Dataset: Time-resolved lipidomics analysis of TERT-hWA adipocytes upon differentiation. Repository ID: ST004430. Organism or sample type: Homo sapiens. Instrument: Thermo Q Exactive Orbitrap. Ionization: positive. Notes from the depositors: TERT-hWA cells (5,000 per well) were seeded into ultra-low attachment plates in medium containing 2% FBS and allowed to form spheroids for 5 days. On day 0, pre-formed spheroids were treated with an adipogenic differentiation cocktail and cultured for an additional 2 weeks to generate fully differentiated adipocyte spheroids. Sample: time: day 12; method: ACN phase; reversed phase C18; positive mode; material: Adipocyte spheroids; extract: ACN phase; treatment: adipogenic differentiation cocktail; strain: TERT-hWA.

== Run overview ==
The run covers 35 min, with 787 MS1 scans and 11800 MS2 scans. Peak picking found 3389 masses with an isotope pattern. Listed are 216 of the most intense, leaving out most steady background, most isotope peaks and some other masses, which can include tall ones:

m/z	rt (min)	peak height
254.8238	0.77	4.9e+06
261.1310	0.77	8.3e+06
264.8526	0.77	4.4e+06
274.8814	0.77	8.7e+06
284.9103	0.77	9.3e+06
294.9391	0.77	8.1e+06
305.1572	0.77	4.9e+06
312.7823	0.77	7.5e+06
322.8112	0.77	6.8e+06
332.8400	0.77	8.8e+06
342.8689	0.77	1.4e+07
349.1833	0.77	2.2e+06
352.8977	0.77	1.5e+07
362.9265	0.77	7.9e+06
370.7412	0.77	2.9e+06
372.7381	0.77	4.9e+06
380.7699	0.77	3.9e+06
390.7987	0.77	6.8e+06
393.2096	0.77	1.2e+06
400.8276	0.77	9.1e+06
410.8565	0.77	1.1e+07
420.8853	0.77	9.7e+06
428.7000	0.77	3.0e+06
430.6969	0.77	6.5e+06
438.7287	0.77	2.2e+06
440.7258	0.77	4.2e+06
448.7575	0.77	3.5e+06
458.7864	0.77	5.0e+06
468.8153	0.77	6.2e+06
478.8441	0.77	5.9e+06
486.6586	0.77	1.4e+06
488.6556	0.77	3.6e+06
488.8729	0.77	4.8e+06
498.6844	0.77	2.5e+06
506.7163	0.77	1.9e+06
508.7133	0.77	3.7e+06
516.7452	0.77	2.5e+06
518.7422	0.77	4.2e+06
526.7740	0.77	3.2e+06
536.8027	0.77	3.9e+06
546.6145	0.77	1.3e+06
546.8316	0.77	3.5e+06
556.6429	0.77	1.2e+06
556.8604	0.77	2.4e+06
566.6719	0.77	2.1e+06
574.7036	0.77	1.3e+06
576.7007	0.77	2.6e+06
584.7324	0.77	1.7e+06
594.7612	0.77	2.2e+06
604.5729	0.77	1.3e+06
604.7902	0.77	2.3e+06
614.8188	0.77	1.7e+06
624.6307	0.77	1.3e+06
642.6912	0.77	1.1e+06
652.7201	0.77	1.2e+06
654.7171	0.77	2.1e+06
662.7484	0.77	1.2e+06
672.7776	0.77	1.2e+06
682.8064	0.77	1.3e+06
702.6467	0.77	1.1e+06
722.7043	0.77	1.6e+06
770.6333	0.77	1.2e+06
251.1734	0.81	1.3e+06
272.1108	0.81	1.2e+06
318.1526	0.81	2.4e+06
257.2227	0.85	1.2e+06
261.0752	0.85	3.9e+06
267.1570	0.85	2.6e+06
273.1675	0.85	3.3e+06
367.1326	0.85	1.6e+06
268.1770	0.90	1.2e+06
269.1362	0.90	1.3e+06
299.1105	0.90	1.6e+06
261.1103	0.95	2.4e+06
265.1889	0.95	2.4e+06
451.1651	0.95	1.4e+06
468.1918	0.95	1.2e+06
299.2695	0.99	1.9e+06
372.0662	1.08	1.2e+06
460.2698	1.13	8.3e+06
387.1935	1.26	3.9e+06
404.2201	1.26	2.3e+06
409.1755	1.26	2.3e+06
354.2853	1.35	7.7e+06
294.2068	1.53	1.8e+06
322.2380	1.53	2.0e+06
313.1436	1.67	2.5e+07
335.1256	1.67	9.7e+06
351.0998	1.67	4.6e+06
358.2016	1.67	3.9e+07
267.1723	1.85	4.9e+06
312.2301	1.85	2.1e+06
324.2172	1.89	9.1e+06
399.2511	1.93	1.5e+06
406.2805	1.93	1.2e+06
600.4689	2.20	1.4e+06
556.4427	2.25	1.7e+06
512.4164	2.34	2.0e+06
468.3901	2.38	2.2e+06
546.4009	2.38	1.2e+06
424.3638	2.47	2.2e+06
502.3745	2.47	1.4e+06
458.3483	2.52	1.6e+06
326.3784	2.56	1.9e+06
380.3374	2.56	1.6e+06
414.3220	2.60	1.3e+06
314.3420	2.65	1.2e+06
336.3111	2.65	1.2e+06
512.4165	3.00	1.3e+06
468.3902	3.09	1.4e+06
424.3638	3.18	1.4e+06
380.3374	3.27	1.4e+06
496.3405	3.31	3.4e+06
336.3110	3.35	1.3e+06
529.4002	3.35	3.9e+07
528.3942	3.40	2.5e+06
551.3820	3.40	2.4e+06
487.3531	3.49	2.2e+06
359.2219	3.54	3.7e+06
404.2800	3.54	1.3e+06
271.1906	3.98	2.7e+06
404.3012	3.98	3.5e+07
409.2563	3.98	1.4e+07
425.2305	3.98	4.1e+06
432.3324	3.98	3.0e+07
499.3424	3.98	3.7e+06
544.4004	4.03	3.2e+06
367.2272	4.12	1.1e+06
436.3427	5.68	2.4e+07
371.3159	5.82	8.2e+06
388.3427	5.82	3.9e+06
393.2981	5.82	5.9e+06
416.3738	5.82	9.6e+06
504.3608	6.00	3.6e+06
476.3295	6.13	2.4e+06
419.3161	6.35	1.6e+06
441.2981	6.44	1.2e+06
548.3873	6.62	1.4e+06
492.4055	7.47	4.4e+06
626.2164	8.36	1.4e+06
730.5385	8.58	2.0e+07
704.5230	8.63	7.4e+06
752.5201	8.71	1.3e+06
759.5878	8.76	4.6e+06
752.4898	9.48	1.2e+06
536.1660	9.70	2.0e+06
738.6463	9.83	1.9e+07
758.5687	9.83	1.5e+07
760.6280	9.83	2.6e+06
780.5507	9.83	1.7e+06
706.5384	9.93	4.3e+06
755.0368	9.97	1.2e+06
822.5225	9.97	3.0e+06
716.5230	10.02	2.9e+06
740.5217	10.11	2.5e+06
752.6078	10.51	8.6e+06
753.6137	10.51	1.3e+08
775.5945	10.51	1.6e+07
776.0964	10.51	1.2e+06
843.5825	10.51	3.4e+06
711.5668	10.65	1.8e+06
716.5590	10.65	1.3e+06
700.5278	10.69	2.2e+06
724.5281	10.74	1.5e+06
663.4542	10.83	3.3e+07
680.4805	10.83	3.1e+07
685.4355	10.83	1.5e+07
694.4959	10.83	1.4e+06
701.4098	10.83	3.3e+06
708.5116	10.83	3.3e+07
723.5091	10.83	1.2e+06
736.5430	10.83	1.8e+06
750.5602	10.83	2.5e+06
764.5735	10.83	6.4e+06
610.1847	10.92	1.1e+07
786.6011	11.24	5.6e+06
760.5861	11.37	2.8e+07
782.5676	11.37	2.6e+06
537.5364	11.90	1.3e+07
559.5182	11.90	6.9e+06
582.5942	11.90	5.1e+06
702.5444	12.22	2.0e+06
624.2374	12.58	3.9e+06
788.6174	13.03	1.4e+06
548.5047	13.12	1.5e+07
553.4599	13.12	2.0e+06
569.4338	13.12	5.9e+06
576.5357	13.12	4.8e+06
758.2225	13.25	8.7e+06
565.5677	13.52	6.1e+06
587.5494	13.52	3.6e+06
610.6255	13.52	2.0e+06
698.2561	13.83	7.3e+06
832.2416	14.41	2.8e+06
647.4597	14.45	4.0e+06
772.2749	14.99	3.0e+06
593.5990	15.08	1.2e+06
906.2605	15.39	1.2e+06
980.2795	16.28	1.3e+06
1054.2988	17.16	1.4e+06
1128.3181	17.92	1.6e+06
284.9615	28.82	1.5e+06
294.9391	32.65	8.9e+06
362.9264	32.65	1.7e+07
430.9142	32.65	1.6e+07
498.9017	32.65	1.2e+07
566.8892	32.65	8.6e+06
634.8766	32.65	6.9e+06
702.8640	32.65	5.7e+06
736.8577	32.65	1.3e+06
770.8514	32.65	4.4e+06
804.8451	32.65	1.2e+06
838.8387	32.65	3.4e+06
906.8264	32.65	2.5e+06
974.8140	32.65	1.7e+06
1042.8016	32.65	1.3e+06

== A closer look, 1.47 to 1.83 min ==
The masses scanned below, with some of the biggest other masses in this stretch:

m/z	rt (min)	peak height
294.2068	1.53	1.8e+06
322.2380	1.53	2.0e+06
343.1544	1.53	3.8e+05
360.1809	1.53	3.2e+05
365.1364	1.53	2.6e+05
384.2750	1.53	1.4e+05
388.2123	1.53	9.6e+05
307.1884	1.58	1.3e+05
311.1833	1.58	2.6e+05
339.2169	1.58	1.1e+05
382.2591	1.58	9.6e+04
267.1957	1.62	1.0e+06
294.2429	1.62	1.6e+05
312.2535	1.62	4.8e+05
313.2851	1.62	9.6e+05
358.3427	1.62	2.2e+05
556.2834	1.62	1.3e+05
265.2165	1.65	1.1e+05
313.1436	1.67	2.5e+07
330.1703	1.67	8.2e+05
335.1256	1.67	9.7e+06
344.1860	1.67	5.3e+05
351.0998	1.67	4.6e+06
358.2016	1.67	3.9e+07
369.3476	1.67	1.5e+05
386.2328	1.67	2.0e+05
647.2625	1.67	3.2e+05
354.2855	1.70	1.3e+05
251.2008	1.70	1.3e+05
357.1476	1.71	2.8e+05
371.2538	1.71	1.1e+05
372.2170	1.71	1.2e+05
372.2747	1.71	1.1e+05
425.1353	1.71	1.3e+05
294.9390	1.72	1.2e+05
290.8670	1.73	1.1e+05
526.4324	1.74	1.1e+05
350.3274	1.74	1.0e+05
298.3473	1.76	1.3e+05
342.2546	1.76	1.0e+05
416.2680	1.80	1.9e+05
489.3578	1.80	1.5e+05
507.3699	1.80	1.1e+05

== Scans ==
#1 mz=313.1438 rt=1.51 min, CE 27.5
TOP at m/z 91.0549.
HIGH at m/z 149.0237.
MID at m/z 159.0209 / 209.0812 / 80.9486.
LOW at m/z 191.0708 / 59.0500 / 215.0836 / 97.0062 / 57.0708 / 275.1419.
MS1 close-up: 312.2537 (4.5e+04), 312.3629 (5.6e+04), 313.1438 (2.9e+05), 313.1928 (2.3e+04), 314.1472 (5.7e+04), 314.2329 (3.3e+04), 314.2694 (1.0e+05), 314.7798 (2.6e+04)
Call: Likely Benzyl butyl phthalate, CCCCOC(=O)c1ccccc1C(=O)OCc1ccccc1 or a close isomer (C19H20O4, [M+H]+). Class: Benzene and substituted derivatives.
Annotated peaks:
  59.0500 C3H7O+
  91.0549 C7H7+
  149.0237 C8H5O3+
  191.0708 C11H11O3+
  209.0812 C11H13O4+

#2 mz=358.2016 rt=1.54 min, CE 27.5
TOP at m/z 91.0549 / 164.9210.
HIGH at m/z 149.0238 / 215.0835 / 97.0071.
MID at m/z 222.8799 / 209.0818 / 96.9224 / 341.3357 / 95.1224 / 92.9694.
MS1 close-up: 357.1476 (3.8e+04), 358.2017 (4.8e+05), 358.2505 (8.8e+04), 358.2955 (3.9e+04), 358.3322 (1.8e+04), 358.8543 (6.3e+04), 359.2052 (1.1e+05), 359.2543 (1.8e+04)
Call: The ion is C21H28NO4+. A better scan would help confirm this. Much of the strong signal is not assigned to this ion.

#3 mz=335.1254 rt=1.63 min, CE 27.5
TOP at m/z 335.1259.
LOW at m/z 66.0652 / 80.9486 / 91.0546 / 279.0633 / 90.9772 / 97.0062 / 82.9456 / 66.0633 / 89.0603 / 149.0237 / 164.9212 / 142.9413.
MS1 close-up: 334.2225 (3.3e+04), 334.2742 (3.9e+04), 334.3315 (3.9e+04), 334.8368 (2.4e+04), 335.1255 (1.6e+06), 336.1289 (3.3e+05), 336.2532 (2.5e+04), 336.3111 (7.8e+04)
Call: Elutes with scan 1, and together they fit one molecule, C19H20O4, as [M+H]+ there and [M+Na]+ here. So this ion is probably C19H20NaO4+.

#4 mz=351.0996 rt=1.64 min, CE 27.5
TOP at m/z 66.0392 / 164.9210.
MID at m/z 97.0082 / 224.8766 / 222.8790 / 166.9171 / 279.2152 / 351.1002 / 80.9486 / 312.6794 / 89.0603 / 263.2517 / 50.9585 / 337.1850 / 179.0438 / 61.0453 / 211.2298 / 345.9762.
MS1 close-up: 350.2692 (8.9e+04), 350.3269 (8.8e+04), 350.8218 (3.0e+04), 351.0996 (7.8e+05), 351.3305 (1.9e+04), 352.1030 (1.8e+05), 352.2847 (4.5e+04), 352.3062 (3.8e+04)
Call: Elutes with scan 1, and the two masses fit one molecule, C19H20O4, as [M+H]+ there and [M+K]+ here. So this ion is probably C19H20KO4+.

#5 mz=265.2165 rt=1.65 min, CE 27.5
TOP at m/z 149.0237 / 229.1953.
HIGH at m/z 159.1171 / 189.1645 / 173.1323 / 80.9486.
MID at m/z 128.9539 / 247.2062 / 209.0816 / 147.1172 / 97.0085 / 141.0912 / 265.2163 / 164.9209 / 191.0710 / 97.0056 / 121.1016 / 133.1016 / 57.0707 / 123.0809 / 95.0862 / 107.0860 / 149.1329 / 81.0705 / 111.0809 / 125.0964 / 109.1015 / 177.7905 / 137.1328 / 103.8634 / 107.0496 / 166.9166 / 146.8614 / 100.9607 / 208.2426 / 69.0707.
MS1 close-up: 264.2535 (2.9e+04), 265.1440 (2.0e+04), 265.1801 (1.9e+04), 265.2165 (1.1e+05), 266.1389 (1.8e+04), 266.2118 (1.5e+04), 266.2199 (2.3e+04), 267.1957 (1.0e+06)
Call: The ion is C17H29O2+. Much of the strong signal is not assigned to this ion.

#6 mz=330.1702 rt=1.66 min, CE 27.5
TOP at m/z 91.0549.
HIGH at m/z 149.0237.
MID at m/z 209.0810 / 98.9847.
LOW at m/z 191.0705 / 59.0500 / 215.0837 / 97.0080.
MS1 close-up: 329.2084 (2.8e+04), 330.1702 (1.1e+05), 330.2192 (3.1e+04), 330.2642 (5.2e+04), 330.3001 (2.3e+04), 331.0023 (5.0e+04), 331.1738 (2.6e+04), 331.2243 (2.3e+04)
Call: Appears at about the same time as scan 1, and the two masses fit one molecule, C19H20O4, as [M+H]+ there and [M+NH4]+ here. Likely Benzyl butyl phthalate, CCCCOC(=O)c1ccccc1C(=O)OCc1ccccc1 or a close isomer (C19H20O4, [M+NH4]+). Class: Benzene and substituted derivatives. The spectrum may be mixed.
Annotated peaks:
  59.0500 C3H7O+
  91.0549 C7H7+
  149.0237 C8H5O3+
  191.0705 C11H11O3+
  209.0810 C11H13O4+

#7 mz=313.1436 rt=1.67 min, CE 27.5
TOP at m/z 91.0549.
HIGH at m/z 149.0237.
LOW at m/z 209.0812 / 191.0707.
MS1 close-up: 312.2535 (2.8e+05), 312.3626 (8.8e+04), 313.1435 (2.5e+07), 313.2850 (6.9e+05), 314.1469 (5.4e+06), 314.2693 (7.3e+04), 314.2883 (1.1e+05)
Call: Likely Benzyl butyl phthalate, CCCCOC(=O)c1ccccc1C(=O)OCc1ccccc1 or a close isomer (C19H20O4, [M+H]+). Class: Benzene and substituted derivatives.
Annotated peaks:
  91.0549 C7H7+
  149.0237 C8H5O3+

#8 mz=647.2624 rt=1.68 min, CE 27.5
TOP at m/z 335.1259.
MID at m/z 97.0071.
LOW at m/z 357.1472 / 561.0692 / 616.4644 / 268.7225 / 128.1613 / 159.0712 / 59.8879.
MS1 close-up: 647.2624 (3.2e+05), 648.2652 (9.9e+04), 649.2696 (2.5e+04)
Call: Appears at about the same time as scan 1, and the two masses fit one molecule, C19H20O4, as [M+H]+ there and [2M+Na]+ here. Likely Benzyl butyl phthalate, CCCCOC(=O)c1ccccc1C(=O)OCc1ccccc1 or a close isomer (C19H20O4, [2M+Na]+). Class: Benzene and substituted derivatives. This ion alone may not settle the call.
Annotated peaks:
  335.1259 C19H20NaO4+

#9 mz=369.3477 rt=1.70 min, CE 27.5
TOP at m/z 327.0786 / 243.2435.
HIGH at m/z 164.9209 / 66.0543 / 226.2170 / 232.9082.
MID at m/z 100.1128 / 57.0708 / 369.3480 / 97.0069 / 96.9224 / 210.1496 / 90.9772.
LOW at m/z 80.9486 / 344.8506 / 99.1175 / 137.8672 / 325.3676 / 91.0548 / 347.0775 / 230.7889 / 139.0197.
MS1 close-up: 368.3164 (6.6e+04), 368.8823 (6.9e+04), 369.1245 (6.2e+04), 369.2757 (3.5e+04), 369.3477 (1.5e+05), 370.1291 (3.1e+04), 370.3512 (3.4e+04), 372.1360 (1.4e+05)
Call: Tentative composition C22H45N2O2+. The spectrum may be mixed.

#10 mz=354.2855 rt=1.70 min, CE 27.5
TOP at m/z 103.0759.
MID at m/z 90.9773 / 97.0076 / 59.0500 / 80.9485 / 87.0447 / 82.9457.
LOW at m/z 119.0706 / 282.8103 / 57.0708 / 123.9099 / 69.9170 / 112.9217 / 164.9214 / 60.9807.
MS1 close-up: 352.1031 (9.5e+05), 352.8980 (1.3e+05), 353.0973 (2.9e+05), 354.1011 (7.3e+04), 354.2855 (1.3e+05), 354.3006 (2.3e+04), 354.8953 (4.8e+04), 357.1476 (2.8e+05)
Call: [M+NH4]+ of C17H36O6; best candidate, uncertain: CCCCOCCOCCOCOCCOCCOCCCC.
Structure candidates for C17H36O6 [M+NH4]+, most likely first:
  CCCCOCCOCCOCOCCOCCOCCCC: 0.59
  other: 0.41
Annotated peaks:
  57.0708 C4H9+
  59.0500 C3H7O+
  87.0447 C4H7O2+
  103.0759 C5H11O2+
  119.0706 C5H11O3+

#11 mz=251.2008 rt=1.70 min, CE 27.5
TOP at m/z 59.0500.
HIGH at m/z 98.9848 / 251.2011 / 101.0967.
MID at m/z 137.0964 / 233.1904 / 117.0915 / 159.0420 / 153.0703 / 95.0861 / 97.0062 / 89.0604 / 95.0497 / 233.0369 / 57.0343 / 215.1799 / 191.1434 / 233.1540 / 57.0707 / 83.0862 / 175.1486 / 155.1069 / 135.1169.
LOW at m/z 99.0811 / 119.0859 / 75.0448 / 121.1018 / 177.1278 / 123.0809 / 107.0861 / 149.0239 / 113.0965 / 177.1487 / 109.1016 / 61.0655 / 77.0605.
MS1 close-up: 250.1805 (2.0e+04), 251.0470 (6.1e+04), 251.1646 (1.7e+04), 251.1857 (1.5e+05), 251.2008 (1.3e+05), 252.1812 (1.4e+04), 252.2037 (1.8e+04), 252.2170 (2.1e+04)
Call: Likely formula C16H26O2 ([M+H]+, ion C16H27O2+). The spectrum may be mixed.
Structure candidates for C16H26O2 [M+H]+, most likely first:
  Sclareolide, CC1(C)CCCC2(C)C1CCC1(C)OC(=O)CC12: 0.06
  CC1(C)OC2(O)C3CCCCC3C3CCC1C32C: 0.04
  other: 0.90
Annotated peaks:
  57.0343 C3H5O+
  57.0707 C4H9+
  59.0500 C3H7O+
  75.0448 C3H7O2+
  83.0862 C6H11+
  95.0497 C6H7O+
  95.0861 C7H11+
  99.0811 C6H11O+
  101.0967 C6H13O+
  107.0861 C8H11+
  117.0915 C6H13O2+
  119.0859 C9H11+
  121.1018 C9H13+
  123.0809 C8H11O+
  135.1169 C10H15+
  137.0964 C9H13O+
  155.1069 C9H15O2+ (loss of C7H12)
  175.1486 C13H19+ (loss of C3H8O2)
  177.1278 C12H17O+ (loss of C4H10O)
  191.1434 C13H19O+ (loss of C3H8O)
  215.1799 C16H23+ (loss of 2 H2O)
  233.1904 C16H25O+ (loss of H2O)
  251.2011 C16H27O2+ (precursor)

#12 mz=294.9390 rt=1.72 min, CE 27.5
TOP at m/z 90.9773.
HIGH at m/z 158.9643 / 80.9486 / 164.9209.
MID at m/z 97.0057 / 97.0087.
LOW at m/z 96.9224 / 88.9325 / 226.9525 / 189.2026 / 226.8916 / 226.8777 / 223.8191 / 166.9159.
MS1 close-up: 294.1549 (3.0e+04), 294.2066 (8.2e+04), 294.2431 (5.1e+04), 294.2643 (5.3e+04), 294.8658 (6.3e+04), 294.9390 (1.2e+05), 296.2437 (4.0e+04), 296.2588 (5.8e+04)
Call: Reads as salt cluster ion. The spectrum may be mixed.

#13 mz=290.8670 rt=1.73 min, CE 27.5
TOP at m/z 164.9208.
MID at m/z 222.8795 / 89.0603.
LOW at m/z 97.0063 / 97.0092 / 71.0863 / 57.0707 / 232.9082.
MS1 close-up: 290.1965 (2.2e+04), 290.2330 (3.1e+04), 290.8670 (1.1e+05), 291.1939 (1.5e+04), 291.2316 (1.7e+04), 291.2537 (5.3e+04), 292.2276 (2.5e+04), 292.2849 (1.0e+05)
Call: Reads as inorganic or metal-containing ion.

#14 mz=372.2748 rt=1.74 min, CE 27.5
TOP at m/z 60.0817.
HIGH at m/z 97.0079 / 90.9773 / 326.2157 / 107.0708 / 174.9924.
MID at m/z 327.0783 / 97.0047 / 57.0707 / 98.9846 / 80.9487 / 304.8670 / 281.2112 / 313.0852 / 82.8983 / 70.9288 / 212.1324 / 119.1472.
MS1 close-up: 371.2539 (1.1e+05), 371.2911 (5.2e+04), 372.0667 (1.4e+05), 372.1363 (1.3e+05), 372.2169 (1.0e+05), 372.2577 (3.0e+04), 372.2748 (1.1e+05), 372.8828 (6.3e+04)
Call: By mass alone: 107.0708 C4H11O3+. The spectrum may be mixed.

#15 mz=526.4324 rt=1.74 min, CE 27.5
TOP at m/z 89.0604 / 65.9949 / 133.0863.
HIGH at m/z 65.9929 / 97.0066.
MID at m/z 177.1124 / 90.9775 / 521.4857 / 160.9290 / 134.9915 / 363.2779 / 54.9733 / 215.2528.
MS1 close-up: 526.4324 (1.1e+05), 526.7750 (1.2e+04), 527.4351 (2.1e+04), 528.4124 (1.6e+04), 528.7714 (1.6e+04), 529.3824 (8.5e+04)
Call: Likely formula C27H56O8 ([M+NH4]+, ion C27H60NO8+). Class: Organooxygen compounds. A better scan would help confirm this.
Structure candidates for C27H56O8 [M+NH4]+, most likely first:
  CCCCCCCCCCCCCOCCOCCOCCOCCOCCOCCOCCO: 0.22
  CC(C)CCCCCCCCCCOCCOCCOCCOCCOCCOCCOCCO: 0.06
  CCCCCCCCCCCC(C)OCCOCCOCCOCCOCCOCCOCCO (in silico): 0.03
  other: 0.69

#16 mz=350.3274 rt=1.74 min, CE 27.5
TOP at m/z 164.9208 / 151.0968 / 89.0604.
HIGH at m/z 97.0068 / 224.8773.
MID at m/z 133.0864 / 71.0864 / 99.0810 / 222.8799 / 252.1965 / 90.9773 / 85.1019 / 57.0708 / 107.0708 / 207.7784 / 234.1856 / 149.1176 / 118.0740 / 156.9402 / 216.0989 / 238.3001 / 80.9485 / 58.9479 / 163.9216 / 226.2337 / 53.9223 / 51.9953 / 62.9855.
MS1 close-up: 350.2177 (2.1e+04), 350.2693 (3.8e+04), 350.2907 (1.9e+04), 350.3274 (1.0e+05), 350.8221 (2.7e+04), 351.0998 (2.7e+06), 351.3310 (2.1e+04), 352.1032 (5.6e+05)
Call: Likely formula C19H40O4 ([M+NH4]+, ion C19H44NO4+). Much of the strong signal is not assigned to this ion. The spectrum may be mixed.

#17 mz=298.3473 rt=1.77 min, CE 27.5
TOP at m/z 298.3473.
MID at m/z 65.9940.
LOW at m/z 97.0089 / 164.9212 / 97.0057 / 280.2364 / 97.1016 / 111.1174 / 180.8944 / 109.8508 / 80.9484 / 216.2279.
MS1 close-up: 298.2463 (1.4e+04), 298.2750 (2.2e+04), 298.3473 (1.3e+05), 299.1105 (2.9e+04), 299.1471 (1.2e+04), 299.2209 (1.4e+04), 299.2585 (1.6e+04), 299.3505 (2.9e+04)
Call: By mass alone: 97.1016 C7H13+.

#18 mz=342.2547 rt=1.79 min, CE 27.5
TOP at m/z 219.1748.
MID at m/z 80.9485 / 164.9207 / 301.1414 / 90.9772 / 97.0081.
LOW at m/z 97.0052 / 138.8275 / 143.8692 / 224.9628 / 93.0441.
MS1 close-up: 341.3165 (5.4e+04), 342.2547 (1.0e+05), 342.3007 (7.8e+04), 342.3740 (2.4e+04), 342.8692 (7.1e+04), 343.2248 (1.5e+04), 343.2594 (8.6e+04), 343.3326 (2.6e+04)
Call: Unassigned. The spectrum may be mixed.

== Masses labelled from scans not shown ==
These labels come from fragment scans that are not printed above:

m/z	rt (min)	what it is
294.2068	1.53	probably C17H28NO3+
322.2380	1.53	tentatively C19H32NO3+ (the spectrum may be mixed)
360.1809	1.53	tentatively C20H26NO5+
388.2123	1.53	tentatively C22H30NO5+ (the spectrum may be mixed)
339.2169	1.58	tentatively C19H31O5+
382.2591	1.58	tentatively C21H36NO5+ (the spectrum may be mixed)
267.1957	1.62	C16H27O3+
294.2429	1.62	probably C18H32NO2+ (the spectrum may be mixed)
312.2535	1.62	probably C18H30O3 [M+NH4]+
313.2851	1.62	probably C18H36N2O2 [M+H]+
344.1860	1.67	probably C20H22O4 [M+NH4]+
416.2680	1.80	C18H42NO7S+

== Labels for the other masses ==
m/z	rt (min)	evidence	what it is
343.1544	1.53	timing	probably [M+H]+ of the molecule that gives 360.1809 (tentatively C20H22O5)
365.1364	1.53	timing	probably [M+Na]+ of the molecule that gives 360.1809 (tentatively C20H22O5)
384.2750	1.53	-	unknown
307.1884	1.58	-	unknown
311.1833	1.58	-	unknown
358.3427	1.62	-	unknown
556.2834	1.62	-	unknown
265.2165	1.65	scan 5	probably C17H29O2+ (the spectrum may be mixed)
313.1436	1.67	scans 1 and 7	likely Benzyl butyl phthalate or an isomer, C19H20O4 [M+H]+, usually a lab contaminant
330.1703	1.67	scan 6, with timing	probably [M+NH4]+ of the molecule that gives 313.1436 (likely Benzyl butyl phthalate or an isomer), usually a lab contaminant
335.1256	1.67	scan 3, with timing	probably [M+Na]+ of the molecule that gives 313.1436 (likely Benzyl butyl phthalate or an isomer), usually a lab contaminant
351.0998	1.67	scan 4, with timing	probably [M+K]+ of the molecule that gives 313.1436 (likely Benzyl butyl phthalate or an isomer), usually a lab contaminant
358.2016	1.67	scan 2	probably C21H28NO4+ (the spectrum may be mixed)
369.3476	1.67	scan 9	tentatively C22H45N2O2+ (the spectrum may be mixed)
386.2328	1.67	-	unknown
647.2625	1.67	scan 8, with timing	probably [2M+Na]+ of the molecule that gives 313.1436 (likely Benzyl butyl phthalate or an isomer), usually a lab contaminant
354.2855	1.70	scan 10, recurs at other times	tentatively CCCCOCCOCCOCOCCOCCOCCCC, C17H36O6 [M+NH4]+, usually a lab contaminant (perhaps background, or a peak's tail)
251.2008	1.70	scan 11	probably C16H26O2 [M+H]+ (the spectrum may be mixed)
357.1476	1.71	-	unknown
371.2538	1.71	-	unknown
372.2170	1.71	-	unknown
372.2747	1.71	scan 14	unknown
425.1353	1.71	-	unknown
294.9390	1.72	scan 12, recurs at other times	probably a salt cluster ion (perhaps background, or a peak's tail)
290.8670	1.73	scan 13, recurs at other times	probably an inorganic or metal-containing ion (perhaps background, or a peak's tail)
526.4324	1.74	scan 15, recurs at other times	probably C27H56O8 [M+NH4]+ (perhaps background, or a peak's tail)
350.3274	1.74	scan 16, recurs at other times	probably C19H40O4 [M+NH4]+ (the spectrum may be mixed) (perhaps background, or a peak's tail)
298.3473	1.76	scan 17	unknown
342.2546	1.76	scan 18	unknown
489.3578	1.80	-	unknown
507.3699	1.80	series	likely an ethoxylated polymer, in a series 44.026 Da apart in neutral mass

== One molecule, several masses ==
- At 1.53 min, 3 masses probably come from one molecule, C20H22O5: 360.1809 [M+NH4]+, 343.1544 [M+H]+ and 365.1364 [M+Na]+.
- At 1.67 min, 5 masses probably come from one molecule, likely Benzyl butyl phthalate or an isomer (C19H20O4), usually a lab contaminant: 313.1436 [M+H]+, 335.1256 [M+Na]+, 330.1703 [M+NH4]+, 351.0998 [M+K]+ and 647.2625 [2M+Na]+.